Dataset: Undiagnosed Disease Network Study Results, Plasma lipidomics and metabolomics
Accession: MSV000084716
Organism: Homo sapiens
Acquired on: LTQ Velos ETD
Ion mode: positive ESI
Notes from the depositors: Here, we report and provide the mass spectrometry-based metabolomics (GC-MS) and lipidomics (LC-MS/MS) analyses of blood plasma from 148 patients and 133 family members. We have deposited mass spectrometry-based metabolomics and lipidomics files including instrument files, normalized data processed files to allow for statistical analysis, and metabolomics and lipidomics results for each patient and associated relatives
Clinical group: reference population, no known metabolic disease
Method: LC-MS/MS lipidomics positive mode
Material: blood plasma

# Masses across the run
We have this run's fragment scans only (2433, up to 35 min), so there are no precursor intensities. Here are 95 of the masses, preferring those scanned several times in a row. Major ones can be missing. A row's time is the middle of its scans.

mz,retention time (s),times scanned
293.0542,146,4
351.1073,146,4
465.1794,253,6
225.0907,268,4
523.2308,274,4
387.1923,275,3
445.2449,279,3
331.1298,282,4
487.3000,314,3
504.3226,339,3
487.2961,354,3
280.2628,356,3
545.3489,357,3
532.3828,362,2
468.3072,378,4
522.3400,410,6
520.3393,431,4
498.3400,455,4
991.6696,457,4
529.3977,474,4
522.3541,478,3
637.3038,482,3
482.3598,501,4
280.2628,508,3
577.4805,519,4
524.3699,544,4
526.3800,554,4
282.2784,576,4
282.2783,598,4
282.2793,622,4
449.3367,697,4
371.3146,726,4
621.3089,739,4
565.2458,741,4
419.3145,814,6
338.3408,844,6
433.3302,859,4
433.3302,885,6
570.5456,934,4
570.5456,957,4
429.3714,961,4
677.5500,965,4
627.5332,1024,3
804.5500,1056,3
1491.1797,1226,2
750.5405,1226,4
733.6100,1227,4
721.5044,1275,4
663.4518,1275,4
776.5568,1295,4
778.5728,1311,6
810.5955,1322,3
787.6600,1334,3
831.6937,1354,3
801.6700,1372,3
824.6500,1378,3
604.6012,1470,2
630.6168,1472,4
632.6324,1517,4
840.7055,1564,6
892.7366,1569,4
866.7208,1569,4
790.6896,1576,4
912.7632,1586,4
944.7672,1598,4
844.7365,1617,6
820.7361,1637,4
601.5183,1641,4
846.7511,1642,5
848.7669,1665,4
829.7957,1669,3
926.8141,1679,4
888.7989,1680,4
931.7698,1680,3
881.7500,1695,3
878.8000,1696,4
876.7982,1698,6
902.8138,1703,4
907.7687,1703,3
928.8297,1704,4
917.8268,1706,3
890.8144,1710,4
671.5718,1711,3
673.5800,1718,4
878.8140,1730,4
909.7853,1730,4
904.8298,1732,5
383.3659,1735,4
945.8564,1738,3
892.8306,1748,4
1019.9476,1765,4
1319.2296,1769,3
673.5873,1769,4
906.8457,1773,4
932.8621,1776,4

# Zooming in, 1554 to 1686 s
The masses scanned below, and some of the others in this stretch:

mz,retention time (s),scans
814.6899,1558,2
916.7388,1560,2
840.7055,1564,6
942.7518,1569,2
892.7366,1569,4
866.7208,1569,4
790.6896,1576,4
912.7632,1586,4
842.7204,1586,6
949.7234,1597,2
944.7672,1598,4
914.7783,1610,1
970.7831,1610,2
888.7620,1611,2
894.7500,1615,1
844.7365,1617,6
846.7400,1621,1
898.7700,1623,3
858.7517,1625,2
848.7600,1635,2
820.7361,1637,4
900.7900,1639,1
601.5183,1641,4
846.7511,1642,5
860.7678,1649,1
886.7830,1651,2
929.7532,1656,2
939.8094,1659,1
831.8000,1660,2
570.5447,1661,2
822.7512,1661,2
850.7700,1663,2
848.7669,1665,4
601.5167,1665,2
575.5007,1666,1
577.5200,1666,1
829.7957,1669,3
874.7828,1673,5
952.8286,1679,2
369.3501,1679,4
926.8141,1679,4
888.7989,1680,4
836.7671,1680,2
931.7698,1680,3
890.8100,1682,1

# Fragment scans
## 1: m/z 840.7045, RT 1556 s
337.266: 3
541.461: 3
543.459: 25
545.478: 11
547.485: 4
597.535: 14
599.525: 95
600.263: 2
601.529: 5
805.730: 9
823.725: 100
Ion formula C53H94NO6+; adduct and structure open. Class: Glycerolipids. A better scan would help confirm this.
Peak formulas, by exact mass:
m/z 599.525 C36H71O6+
m/z 545.478 C32H65O6+
m/z 543.459 C32H63O6+

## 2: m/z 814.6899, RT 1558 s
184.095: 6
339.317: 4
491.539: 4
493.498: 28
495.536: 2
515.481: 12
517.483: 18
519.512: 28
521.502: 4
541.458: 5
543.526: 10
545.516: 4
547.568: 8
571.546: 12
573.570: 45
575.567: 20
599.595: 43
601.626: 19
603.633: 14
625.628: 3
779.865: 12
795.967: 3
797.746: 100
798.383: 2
Tentative composition C51H92NO6+.

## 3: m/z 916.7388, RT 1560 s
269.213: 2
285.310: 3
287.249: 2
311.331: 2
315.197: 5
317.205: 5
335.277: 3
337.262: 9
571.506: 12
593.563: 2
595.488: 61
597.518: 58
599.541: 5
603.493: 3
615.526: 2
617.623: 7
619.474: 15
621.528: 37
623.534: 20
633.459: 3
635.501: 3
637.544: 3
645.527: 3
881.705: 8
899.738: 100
Tentative composition C59H98NO6+. A better scan would help confirm this.

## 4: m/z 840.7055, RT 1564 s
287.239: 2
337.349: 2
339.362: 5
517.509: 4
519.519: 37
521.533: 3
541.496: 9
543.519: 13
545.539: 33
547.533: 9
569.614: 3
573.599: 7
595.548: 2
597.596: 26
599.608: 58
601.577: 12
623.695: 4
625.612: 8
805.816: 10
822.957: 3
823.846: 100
Tentative composition C53H94NO6+.

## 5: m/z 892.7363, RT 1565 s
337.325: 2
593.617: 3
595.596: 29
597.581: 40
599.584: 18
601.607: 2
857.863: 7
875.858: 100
Tentative composition C57H98NO6+. A better scan would help confirm this. Much of the strong signal is not assigned to this ion.

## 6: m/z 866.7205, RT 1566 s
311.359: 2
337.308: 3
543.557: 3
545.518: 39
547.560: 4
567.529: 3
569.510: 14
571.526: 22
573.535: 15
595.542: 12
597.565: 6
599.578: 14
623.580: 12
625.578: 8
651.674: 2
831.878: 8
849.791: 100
Tentative composition C55H96NO6+.

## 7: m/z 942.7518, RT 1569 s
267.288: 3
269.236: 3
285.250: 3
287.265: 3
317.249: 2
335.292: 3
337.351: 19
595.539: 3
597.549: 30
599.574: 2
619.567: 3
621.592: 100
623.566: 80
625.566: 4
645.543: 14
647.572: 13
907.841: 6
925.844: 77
Ion formula C61H100NO6+; adduct and structure open. A better scan would help confirm this.

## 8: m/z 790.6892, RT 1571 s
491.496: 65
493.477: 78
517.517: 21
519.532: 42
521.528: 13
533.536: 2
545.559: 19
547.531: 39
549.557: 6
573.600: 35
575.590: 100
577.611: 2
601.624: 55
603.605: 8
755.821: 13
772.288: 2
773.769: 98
Tentative composition C49H92NO6+. A better scan would help confirm this.

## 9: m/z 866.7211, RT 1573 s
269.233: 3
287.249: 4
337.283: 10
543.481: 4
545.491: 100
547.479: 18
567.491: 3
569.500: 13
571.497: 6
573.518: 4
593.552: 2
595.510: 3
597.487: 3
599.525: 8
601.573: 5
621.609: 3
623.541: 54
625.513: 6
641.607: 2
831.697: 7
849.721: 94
Ion formula C55H96NO6+; adduct and structure open. Class: Glycerolipids. A better scan would help confirm this.
Peak formulas, by exact mass:
m/z 849.721 C55H95NO5+•
m/z 599.525 C36H71O6+
m/z 545.491 C36H65O3+

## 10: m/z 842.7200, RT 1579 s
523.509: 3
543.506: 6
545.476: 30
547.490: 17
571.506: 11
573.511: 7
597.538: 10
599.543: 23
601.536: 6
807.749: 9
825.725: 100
Ion formula C53H96NO6+; adduct and structure open. A better scan would help confirm this.

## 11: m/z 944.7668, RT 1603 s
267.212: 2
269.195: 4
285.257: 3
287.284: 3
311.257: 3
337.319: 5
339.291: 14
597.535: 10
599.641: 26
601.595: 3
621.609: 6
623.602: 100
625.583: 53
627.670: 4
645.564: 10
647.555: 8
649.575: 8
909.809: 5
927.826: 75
Tentative composition C61H102NO6+.

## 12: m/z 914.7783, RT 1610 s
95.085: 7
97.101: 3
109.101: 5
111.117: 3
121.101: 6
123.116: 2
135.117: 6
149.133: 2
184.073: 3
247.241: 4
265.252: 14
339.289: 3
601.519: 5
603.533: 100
Tentative composition C57H104NO7+.
Peak formulas, by exact mass:
m/z 603.533 C39H71O4+
m/z 601.519 C39H69O4+
m/z 265.252 C18H33O+
m/z 247.241 C18H31+
m/z 135.117 C10H15+
m/z 121.101 C9H13+
m/z 109.101 C8H13+
m/z 95.085 C7H11+

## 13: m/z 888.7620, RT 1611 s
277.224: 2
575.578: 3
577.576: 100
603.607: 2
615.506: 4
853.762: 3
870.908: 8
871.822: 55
Ion formula C55H102NO7+; adduct and structure open. A better scan would help confirm this.

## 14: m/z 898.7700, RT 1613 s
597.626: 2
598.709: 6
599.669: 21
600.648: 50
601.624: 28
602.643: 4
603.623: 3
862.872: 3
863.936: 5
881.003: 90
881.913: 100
Tentative composition C57H102NO6+. The selected precursor is its M+2 isotope peak.

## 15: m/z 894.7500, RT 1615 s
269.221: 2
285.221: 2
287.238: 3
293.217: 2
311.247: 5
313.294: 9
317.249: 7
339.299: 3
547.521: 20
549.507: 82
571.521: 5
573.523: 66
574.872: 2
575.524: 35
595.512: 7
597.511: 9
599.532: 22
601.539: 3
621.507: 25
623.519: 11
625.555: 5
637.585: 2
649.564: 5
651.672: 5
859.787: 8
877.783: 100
Tentative composition C57H100NO6+.

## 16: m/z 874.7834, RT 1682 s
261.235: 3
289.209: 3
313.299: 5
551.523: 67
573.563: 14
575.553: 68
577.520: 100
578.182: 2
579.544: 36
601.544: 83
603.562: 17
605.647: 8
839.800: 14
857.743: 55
Ion formula C55H104NO6+; adduct and structure open.

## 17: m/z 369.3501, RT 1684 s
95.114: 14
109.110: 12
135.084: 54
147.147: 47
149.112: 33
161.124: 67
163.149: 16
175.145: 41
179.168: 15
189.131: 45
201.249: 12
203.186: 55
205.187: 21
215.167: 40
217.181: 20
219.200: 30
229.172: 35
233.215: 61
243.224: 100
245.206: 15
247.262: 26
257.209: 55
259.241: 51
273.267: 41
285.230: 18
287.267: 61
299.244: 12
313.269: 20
Tentative composition C27H45+. A better scan would help confirm this. Much of the strong signal is not assigned to this ion.

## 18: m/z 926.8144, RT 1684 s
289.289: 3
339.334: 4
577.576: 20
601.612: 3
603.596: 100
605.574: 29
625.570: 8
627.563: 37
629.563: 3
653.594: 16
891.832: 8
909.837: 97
Ion formula C59H108NO6+; adduct and structure open. A better scan would help confirm this.

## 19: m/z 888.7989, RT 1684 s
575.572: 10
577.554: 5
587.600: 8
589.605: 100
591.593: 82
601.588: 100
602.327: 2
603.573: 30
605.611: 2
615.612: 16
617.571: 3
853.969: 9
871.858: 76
Tentative composition C56H106NO6+.

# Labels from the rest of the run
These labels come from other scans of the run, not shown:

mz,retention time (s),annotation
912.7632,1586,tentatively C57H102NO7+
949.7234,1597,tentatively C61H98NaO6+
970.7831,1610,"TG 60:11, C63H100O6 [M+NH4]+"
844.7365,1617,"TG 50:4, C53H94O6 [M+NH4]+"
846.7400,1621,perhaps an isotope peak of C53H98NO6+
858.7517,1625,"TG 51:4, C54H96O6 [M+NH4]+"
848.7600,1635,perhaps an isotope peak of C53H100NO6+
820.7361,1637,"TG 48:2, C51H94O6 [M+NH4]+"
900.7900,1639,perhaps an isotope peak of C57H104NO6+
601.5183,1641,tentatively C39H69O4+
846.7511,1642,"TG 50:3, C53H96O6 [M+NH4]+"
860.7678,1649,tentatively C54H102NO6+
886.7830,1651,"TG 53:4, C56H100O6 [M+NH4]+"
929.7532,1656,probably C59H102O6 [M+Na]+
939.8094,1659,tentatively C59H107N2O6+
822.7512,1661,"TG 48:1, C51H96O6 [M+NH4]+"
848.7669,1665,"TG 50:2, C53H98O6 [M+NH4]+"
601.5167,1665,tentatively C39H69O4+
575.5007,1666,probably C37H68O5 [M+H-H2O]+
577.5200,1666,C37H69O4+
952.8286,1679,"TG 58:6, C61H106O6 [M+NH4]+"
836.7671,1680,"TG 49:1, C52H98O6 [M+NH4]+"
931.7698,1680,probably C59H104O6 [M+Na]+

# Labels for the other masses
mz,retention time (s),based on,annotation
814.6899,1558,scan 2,tentatively C51H92NO6+
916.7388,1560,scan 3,tentatively C59H98NO6+
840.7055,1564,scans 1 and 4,probably C53H94NO6+
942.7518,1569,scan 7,probably C61H100NO6+
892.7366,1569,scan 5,tentatively C57H98NO6+ (the spectrum may be mixed)
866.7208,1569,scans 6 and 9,tentatively C55H96NO6+
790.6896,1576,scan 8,tentatively C49H92NO6+
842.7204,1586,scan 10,probably C53H96NO6+
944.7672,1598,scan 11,tentatively C61H102NO6+
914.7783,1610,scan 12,tentatively C57H104NO7+
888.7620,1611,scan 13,probably C55H102NO7+
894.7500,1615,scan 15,tentatively C57H100NO6+
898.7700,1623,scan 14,perhaps an isotope peak of C57H102NO6+
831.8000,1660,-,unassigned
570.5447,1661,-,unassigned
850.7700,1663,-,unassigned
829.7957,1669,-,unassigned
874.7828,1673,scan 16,probably C55H104NO6+
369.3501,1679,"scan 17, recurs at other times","tentatively C27H45+ (the spectrum may be mixed) (perhaps background, or a peak's tail)"
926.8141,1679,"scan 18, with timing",probably [M+NH4]+ of the molecule that gives 931.7698 (C59H104O6)
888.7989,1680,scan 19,tentatively C56H106NO6+
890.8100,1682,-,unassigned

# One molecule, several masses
- At 1680 s, 2 masses probably come from one molecule, C59H104O6: 931.7698 [M+Na]+ and 926.8141 [M+NH4]+.